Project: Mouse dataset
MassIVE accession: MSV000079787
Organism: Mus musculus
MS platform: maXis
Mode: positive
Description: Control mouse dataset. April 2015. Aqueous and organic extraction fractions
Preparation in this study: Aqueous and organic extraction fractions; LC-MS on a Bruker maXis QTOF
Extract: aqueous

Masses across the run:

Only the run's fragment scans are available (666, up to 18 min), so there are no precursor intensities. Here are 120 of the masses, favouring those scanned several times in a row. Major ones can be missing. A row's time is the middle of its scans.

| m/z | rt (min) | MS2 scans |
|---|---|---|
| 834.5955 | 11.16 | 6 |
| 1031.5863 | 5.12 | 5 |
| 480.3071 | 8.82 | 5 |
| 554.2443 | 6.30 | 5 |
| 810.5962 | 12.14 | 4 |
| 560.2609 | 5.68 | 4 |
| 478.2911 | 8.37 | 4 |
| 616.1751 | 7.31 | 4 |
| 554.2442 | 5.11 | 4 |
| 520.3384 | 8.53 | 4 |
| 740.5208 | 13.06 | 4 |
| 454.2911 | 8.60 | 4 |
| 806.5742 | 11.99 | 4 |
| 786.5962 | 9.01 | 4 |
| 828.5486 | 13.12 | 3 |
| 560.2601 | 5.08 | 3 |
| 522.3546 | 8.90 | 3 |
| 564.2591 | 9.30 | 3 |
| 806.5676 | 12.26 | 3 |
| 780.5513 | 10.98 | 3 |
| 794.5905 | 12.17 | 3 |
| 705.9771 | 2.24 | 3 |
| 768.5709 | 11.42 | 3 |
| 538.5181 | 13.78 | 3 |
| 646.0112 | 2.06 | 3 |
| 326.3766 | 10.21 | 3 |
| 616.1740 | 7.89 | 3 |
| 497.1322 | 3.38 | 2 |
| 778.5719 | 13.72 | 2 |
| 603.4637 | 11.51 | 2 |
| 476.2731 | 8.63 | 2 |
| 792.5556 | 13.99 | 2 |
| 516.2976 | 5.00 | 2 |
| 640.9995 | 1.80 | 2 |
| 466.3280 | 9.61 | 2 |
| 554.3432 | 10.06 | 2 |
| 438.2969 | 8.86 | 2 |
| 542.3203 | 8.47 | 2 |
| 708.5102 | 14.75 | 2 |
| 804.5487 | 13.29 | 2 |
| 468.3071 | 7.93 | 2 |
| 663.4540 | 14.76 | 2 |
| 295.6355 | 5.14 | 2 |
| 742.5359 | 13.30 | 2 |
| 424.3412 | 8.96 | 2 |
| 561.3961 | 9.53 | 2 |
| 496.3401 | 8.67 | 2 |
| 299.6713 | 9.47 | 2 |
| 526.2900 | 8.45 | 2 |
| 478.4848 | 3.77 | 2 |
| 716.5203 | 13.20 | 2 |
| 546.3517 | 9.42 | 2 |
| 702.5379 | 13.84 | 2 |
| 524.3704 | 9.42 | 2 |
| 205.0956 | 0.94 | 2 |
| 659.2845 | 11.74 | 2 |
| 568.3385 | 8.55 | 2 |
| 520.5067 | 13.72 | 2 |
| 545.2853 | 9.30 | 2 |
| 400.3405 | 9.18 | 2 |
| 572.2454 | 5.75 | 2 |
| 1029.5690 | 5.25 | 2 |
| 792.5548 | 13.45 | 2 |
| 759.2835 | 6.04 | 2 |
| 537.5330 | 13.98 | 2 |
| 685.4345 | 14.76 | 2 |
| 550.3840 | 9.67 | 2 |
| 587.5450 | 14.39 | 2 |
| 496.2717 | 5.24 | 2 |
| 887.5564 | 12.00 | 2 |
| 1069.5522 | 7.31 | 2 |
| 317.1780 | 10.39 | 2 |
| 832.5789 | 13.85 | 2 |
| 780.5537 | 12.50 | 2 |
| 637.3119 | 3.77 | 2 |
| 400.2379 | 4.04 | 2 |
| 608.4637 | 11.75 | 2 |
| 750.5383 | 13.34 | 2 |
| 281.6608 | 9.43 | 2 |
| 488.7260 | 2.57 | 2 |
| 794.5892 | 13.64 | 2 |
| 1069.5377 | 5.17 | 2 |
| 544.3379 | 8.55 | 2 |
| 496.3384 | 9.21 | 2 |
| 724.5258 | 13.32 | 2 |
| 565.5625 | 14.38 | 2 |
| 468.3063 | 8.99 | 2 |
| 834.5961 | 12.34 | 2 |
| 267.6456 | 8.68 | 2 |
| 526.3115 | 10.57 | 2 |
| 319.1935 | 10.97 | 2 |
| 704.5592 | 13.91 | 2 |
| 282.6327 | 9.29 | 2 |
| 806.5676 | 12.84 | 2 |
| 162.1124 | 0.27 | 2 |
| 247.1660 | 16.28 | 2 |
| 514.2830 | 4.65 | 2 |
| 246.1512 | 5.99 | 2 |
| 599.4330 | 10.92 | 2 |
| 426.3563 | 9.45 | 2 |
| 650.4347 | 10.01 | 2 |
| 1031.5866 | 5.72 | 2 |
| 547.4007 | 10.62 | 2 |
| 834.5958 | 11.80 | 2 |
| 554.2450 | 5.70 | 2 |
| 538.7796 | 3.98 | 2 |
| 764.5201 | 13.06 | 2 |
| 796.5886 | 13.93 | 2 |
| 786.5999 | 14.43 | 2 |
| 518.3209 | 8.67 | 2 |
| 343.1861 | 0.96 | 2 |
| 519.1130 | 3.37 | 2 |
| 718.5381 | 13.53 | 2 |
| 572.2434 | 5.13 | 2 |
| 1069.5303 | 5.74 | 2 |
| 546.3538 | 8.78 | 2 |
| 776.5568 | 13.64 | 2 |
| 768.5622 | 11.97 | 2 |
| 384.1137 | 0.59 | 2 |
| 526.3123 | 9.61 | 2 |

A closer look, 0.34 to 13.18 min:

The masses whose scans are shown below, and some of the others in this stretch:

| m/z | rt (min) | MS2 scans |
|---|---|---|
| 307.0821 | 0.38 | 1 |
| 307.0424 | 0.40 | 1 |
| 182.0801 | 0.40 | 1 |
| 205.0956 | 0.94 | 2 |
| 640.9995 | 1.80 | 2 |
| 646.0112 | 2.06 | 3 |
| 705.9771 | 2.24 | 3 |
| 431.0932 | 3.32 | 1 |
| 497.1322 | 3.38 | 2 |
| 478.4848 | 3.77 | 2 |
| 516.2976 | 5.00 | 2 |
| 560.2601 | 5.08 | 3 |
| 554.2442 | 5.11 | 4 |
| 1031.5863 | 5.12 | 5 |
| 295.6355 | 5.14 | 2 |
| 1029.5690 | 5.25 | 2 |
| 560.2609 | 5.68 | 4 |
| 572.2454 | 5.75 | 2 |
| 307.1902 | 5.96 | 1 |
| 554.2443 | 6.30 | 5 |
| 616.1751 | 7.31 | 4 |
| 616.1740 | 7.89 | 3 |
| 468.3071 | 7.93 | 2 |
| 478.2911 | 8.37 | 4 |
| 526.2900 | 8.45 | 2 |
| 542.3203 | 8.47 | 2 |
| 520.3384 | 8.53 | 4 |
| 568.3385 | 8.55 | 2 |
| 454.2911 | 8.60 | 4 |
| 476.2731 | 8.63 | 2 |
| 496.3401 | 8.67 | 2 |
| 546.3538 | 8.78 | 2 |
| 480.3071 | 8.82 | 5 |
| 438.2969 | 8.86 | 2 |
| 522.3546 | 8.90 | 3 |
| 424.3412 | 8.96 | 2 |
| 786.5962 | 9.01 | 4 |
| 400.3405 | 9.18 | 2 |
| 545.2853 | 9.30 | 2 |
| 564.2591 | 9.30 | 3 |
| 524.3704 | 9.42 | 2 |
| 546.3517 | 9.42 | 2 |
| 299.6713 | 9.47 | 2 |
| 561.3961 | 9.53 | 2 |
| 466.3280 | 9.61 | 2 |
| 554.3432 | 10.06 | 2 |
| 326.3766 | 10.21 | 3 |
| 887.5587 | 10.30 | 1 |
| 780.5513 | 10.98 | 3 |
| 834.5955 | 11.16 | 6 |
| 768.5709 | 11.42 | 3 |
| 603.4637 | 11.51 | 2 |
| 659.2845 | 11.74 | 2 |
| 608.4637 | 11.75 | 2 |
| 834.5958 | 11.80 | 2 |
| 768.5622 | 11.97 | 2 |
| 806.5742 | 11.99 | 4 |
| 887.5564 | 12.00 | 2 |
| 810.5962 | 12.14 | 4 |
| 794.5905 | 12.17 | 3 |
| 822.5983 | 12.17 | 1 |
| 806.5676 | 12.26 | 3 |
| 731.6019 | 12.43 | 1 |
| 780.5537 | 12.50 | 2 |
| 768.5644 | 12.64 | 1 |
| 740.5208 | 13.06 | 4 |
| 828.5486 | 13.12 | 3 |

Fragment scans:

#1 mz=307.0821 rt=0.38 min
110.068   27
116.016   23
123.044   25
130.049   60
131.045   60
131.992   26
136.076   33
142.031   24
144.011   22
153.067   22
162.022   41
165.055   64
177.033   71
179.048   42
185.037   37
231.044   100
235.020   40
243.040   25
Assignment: By mass alone: 136.076 C8H10NO+.

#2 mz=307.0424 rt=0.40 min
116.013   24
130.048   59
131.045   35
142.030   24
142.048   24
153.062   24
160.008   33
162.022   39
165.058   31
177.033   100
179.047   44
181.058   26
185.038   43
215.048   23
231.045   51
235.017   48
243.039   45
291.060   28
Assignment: No annotation.

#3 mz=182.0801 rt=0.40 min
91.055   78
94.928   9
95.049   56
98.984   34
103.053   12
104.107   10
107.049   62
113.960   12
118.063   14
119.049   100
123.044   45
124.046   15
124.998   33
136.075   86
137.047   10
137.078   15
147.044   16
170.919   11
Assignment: Likely Tyrosine, NC(Cc1ccc(O)cc1)C(=O)O (C9H11NO3, [M+H]+).
Candidates for C9H11NO3 [M+H]+, with the chance of each: Tyrosine, NC(Cc1ccc(O)cc1)C(=O)O: 86% | not listed: 14%
Fragment ions: m/z 91.055 C7H7+ benzyl/tropylium | m/z 95.049 C6H7O+ loss of C3H5NO2 | m/z 107.049 C7H7O+ hydroxybenzyl | m/z 119.049 C8H7O+ loss of CH5NO2 | m/z 123.044 C7H7O2+ loss of C2H5NO | m/z 136.075 C8H10NO+ tyrosine immonium | m/z 147.044 C9H7O2+ loss of H2O + NH3

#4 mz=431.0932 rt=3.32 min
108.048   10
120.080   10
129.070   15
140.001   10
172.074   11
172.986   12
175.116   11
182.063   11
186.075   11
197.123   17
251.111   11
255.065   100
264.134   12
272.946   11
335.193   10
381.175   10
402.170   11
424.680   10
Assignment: By mass alone: 129.070 C10H9+, 120.080 C8H10N+.

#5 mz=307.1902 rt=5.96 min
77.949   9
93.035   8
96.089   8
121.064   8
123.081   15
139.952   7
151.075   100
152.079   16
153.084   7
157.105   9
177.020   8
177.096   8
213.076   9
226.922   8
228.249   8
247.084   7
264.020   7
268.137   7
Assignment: Composition C18H27O4+; not identified further.
Candidates for C18H26O4 [M+H]+, with the chance of each: 5'-Carboxy-gamma-chromanol, Cc1c(O)cc2c(c1C)OC(C)(CCCC(C)C(=O)O)CC2: 40% | not listed: 60%
Fragment ions: m/z 121.064 C8H9O+ | m/z 123.081 C8H11O+ | m/z 151.075 C9H11O2+

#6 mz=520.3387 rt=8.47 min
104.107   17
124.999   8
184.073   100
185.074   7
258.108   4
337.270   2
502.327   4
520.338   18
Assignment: Fragments are those of a lysophosphatidylcholine. Mass fits LPC 18:2, C26H50NO7P, as [M+H]+.
Fragment ions: m/z 104.107 C5H14NO+ | m/z 124.999 C2H6O4P+ | m/z 502.327 C26H49NO6P+ loss of H2O | m/z 520.338 C26H51NO7P+ precursor

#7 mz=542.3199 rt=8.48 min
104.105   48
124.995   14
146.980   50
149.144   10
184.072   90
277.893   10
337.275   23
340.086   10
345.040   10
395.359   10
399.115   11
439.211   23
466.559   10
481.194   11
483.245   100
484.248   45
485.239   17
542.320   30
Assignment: Comes out with scan 6, and the two masses fit one molecule, C26H50NO7P, as [M+H]+ there and [M+Na]+ here. That would make the ion C26H50NNaO7P+.
Fragment ions: m/z 146.980 C2H5NaO4P+ | m/z 483.245 C23H41NaO7P+ loss of C3H9N | m/z 542.320 C26H50NNaO7P+ precursor

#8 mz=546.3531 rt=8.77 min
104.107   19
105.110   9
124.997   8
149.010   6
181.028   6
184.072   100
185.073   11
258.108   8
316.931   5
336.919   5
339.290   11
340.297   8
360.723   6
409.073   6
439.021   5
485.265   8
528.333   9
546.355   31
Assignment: LPC 20:3, C28H52NO7P, [M+H]+; lysophosphatidylcholine by its class-specific fragments.
Fragment ions: m/z 104.107 C5H14NO+ | m/z 258.108 C8H21NO6P+ | m/z 339.290 C21H39O3+ | m/z 546.355 C28H53NO7P+ precursor

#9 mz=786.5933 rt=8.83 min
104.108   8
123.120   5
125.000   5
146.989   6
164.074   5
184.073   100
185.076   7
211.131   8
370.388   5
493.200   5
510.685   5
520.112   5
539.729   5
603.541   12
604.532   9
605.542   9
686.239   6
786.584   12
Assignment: A weak lead: PC 36:2, C44H85NO8P, [M]+.
Fragment ions: m/z 104.108 C5H14NO+ | m/z 125.000 C2H6O4P+ | m/z 211.131 C12H19O3+

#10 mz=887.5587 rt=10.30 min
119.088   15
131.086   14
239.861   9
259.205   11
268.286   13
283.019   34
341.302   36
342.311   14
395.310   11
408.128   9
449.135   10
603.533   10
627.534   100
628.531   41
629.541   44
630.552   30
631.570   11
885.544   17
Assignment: C47H84O13P+; most likely C47H83O13P as [M+H]+. No structure assigned. Likely class: Glycerophospholipids.
Fragment ions: m/z 131.086 C10H11+ | m/z 259.205 C18H27O+ | m/z 283.019 C8H12O9P+ | m/z 341.302 C21H41O3+ | m/z 603.533 C39H71O4+ | m/z 627.534 C41H71O4+

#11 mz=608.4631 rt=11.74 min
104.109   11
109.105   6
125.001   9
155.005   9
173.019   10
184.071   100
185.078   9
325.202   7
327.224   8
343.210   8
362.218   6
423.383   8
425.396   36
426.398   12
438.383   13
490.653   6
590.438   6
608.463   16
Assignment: Composition C32H67NO7P+; not identified further. Likely class: Glycerophospholipids.
Fragment ions: m/z 423.383 C27H51O3+ | m/z 425.396 C27H53O3+ | m/z 438.383 C31H50O+• | m/z 608.463 C32H67NO7P+ precursor

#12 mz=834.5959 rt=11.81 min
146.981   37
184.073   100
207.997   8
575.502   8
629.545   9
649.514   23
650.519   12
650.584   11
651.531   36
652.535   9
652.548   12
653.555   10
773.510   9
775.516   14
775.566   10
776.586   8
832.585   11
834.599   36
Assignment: C48H85NO8P+; most likely C48H84NO8P as [M+H]+. No structure assigned. Likely class: Glycerophospholipids.
Fragment ions: m/z 575.502 C37H67O4+ | m/z 775.566 C46H80O7P+ loss of C2H5NO | m/z 834.599 C48H85NO8P+ precursor

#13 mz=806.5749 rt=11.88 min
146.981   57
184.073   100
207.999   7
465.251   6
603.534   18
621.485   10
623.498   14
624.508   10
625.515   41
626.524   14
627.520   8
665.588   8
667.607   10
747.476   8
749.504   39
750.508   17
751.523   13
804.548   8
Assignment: C46H81NO8P+; most likely C46H80NO8P as [M+H]+. No structure assigned. Likely class: Glycerophospholipids.
Fragment ions: m/z 207.999 C5H7NO6P+ | m/z 603.534 C39H71O4+ | m/z 665.588 C45H77O3+ | m/z 749.504 C43H74O8P+ loss of C3H7N | m/z 751.523 C43H76O8P+ loss of C3H5N

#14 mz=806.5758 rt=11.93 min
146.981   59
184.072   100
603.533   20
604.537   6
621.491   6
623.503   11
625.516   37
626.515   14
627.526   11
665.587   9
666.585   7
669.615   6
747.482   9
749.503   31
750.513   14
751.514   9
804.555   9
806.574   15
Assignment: A weak lead: PC 38:6, C46H80NO8P, [M+H]+.
Fragment ions: m/z 603.533 C39H71O4+ | m/z 626.515 C40H68NO4+ | m/z 665.587 C45H77O3+ | m/z 669.615 C45H81O3+ | m/z 750.513 C43H75O8P+• | m/z 806.574 C46H81NO8P+ precursor

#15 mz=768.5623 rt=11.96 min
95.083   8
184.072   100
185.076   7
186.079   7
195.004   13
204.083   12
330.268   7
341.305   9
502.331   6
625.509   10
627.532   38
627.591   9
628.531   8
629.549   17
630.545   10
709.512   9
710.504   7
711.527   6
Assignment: A weak lead: SM 37:6;O3, C42H75N2O7P, [M+NH4]+.
Fragment ions: m/z 502.331 C26H49NO6P+ | m/z 709.512 C41H74O7P+ loss of CH5N3 | m/z 710.504 C40H73NO7P+ loss of C2H6N2 | m/z 711.527 C41H76O7P+ loss of CH3N3

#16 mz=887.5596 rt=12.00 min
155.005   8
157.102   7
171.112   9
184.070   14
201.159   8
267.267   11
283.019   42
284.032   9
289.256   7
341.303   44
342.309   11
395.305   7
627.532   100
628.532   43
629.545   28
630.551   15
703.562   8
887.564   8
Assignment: A weak lead: PI 38:4, C47H83O13P, [M+H]+.
Fragment ions: m/z 267.267 C18H35O+ | m/z 283.019 C8H12O9P+ | m/z 341.303 C21H41O3+ | m/z 627.532 C41H71O4+ | m/z 629.545 C41H73O4+ | m/z 703.562 C40H80O7P+ | m/z 887.564 C47H84O13P+ precursor

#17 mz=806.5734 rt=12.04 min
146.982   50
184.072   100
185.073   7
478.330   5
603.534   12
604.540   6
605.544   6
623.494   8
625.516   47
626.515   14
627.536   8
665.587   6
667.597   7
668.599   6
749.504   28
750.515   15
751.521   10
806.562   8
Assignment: A weak lead: PC 38:6, C46H80NO8P, [M+H]+.
Fragment ions: m/z 478.330 C24H49NO6P+ | m/z 603.534 C39H71O4+ | m/z 665.587 C45H77O3+ | m/z 668.599 C44H78NO3+ | m/z 749.504 C43H74O8P+ loss of C3H7N | m/z 751.521 C43H76O8P+ loss of C3H5N | m/z 806.562 C46H81NO8P+ precursor

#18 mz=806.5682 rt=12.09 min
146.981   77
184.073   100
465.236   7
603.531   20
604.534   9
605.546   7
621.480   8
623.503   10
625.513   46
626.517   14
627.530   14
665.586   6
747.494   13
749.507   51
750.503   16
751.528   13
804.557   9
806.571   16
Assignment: A weak lead: PC 38:6, C46H80NO8P, [M+H]+.
Fragment ions: m/z 465.236 C25H38O6P+ | m/z 603.531 C39H71O4+ | m/z 605.546 C39H73O4+ | m/z 621.480 C34H70O7P+ | m/z 627.530 C41H71O4+ | m/z 665.586 C45H77O3+ | m/z 747.494 C43H72O8P+ loss of C3H9N | m/z 749.507 C43H74O8P+ loss of C3H7N | m/z 750.503 C42H73NO8P+ loss of C4H8 | m/z 751.528 C43H76O8P+ loss of C3H5N | m/z 806.571 C46H81NO8P+ precursor

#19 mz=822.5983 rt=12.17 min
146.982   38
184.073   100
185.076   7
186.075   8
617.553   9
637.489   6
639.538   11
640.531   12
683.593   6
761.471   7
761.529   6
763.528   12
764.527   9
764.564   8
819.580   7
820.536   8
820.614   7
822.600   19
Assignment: Best ion formula, uncertain: C47H85NO8P+.
Fragment ions: m/z 640.531 C41H70NO4+ | m/z 683.593 C45H79O4+ | m/z 763.528 C44H76O8P+ loss of C3H9N | m/z 822.600 C47H85NO8P+ precursor

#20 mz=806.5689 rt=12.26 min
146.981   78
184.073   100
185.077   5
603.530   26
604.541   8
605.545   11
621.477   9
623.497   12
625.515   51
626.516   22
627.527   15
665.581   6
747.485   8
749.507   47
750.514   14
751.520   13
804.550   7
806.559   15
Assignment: A weak lead: PC 38:6, C46H80NO8P, [M+H]+.
Fragment ions: m/z 603.530 C39H71O4+ | m/z 749.507 C43H74O8P+ loss of C3H7N | m/z 751.520 C43H76O8P+ loss of C3H5N | m/z 806.559 C46H81NO8P+ precursor

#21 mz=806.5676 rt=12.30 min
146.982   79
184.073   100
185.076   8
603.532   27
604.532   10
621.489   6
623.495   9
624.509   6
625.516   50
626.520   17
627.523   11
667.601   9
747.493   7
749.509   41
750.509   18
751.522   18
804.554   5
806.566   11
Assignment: A weak lead: PC 38:6, C46H80NO8P, [M+H]+.
Fragment ions: m/z 603.532 C39H71O4+ | m/z 667.601 C45H79O3+ | m/z 747.493 C43H72O8P+ loss of C3H9N | m/z 749.509 C43H74O8P+ loss of C3H7N | m/z 750.509 C42H73NO8P+ loss of C4H8 | m/z 751.522 C43H76O8P+ loss of C3H5N | m/z 806.566 C46H81NO8P+ precursor

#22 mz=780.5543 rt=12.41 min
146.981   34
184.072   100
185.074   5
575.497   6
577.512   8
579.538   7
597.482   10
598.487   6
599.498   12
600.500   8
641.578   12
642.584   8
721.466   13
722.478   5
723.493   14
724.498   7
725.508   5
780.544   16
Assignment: Best ion formula, uncertain: C42H80NNaO8P+. Likely class: Glycerophospholipids.
Fragment ions: m/z 146.981 C2H5NaO4P+ | m/z 598.487 C33H70NNaO4P+ | m/z 600.500 C38H66NO4+ | m/z 723.493 C39H73NaO8P+ loss of C3H7N | m/z 780.544 C42H80NNaO8P+ precursor

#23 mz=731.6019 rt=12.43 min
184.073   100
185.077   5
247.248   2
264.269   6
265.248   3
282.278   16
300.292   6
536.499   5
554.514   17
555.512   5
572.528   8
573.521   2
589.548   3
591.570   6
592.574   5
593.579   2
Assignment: SM 36:1;O2, C41H83N2O6P, [M+H]+; sphingomyelin by its class-specific fragments.
Fragment ions: m/z 264.269 C18H34N+ | m/z 282.278 C18H36NO+ | m/z 536.499 C34H66NO3+ | m/z 555.512 C38H67O2+

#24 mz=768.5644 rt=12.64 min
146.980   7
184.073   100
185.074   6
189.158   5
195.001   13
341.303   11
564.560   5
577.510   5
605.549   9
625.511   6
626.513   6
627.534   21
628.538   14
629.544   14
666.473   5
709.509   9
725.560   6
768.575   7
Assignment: A weak lead: SM 37:6;O3, C42H75N2O7P, [M+NH4]+.
Fragment ions: m/z 189.158 C9H21N2O2+ | m/z 341.303 C21H41O3+ | m/z 666.473 C40H65N3O3P+ | m/z 709.509 C41H74O7P+ loss of CH5N3 | m/z 725.560 C41H78N2O6P+ loss of HNCO

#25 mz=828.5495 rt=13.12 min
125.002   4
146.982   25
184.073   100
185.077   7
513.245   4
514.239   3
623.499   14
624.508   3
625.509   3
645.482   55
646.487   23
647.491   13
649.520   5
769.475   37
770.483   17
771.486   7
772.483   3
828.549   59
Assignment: Best ion formula, uncertain: C46H80NNaO8P+. Likely class: Glycerophospholipids.
Fragment ions: m/z 146.982 C2H5NaO4P+ | m/z 649.520 C43H69O4+ | m/z 769.475 C43H71NaO8P+ loss of C3H9N | m/z 770.483 C43H72NaO8P+• | m/z 828.549 C46H80NNaO8P+ precursor

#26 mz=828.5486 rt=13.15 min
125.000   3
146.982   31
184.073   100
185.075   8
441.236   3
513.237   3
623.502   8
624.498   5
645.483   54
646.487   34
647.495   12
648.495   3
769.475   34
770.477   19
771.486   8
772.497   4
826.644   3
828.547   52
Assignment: Best ion formula, uncertain: C46H80NNaO8P+. Likely class: Glycerophospholipids.
Fragment ions: m/z 146.982 C2H5NaO4P+ | m/z 769.475 C43H71NaO8P+ loss of C3H9N | m/z 771.486 C43H73NaO8P+ loss of C3H7N | m/z 828.547 C46H80NNaO8P+ precursor

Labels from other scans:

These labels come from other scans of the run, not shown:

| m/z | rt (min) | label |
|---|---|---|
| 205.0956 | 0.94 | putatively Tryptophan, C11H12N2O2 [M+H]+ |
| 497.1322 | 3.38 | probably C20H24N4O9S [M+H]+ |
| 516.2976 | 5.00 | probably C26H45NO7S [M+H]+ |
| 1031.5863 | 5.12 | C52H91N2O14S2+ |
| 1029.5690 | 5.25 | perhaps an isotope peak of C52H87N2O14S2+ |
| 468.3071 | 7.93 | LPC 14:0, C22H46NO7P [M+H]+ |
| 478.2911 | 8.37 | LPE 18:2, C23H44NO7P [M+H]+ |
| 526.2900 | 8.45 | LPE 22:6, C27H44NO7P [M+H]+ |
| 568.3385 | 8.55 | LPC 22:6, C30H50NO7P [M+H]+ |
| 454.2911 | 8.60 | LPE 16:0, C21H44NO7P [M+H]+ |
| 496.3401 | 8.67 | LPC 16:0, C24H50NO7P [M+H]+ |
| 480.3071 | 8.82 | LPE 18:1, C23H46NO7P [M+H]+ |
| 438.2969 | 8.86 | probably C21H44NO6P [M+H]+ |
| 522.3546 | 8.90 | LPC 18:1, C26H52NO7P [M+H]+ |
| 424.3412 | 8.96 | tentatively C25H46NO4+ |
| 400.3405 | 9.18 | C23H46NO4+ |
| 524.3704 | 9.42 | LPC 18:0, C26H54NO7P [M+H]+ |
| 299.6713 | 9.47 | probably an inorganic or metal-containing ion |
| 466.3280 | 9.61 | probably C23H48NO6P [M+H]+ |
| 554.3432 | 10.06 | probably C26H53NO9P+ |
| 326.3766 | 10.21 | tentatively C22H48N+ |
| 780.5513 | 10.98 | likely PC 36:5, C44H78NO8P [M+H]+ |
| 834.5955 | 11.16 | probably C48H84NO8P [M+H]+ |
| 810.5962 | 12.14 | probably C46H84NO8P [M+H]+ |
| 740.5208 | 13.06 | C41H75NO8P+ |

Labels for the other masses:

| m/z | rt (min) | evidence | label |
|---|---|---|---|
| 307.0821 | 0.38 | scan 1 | no label |
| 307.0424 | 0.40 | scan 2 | no label |
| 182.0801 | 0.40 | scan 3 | likely Tyrosine, C9H11NO3 [M+H]+ |
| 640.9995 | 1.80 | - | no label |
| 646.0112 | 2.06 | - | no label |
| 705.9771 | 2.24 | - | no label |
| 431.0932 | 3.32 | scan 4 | no label |
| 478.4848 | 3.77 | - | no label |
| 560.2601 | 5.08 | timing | probably [M+2Na-H]+ of the molecule that gives 516.2976 (C26H45NO7S) |
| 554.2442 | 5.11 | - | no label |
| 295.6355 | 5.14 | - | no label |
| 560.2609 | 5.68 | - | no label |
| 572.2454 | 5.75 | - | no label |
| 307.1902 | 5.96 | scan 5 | C18H27O4+ |
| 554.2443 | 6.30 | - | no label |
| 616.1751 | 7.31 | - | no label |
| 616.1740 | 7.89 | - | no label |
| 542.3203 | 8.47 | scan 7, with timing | probably [M+Na]+ of the molecule that gives 520.3384 (LPC 18:2) |
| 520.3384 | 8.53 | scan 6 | LPC 18:2, C26H50NO7P [M+H]+ |
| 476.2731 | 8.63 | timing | probably [M+Na]+ of the molecule that gives 454.2911 (LPE 16:0) |
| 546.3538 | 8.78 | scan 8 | LPC 20:3, C28H52NO7P [M+H]+ |
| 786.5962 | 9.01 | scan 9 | tentatively PC 36:2, C44H85NO8P [M]+ |
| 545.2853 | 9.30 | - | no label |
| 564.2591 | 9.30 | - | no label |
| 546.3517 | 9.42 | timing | probably [M+Na]+ of the molecule that gives 524.3704 (LPC 18:0) |
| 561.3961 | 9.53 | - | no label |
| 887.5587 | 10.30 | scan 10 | probably C47H83O13P [M+H]+ |
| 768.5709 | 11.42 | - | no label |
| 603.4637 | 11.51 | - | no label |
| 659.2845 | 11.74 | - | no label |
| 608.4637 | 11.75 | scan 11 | C32H67NO7P+ |
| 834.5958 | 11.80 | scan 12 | probably C48H84NO8P [M+H]+ |
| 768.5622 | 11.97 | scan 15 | tentatively SM 37:6;O3, C42H75N2O7P [M+NH4]+ |
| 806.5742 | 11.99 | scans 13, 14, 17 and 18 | tentatively PC 38:6, C46H80NO8P [M+H]+ |
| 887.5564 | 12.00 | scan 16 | tentatively PI 38:4, C47H83O13P [M+H]+ |
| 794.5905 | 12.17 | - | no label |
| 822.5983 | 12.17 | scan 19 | tentatively C47H85NO8P+ |
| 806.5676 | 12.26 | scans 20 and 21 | tentatively PC 38:6, C46H80NO8P [M+H]+ |
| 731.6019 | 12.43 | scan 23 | SM 36:1;O2, C41H83N2O6P [M+H]+ |
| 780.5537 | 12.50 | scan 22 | tentatively C42H80NNaO8P+ |
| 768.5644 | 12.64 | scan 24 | tentatively SM 37:6;O3, C42H75N2O7P [M+NH4]+ |
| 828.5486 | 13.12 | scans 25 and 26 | tentatively C46H80NNaO8P+ |

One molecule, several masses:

- At 5.00 min, 2 masses probably come from one molecule, C26H45NO7S: 516.2976 [M+H]+ and 560.2601 [M+2Na-H]+.
- At 8.53 min, 2 masses probably come from one molecule, LPC 18:2 (C26H50NO7P): 520.3384 [M+H]+ and 542.3203 [M+Na]+.
- At 8.60 min, 2 masses probably come from one molecule, LPE 16:0 (C21H44NO7P): 454.2911 [M+H]+ and 476.2731 [M+Na]+.
- At 9.42 min, 2 masses probably come from one molecule, LPC 18:0 (C26H54NO7P): 524.3704 [M+H]+ and 546.3517 [M+Na]+.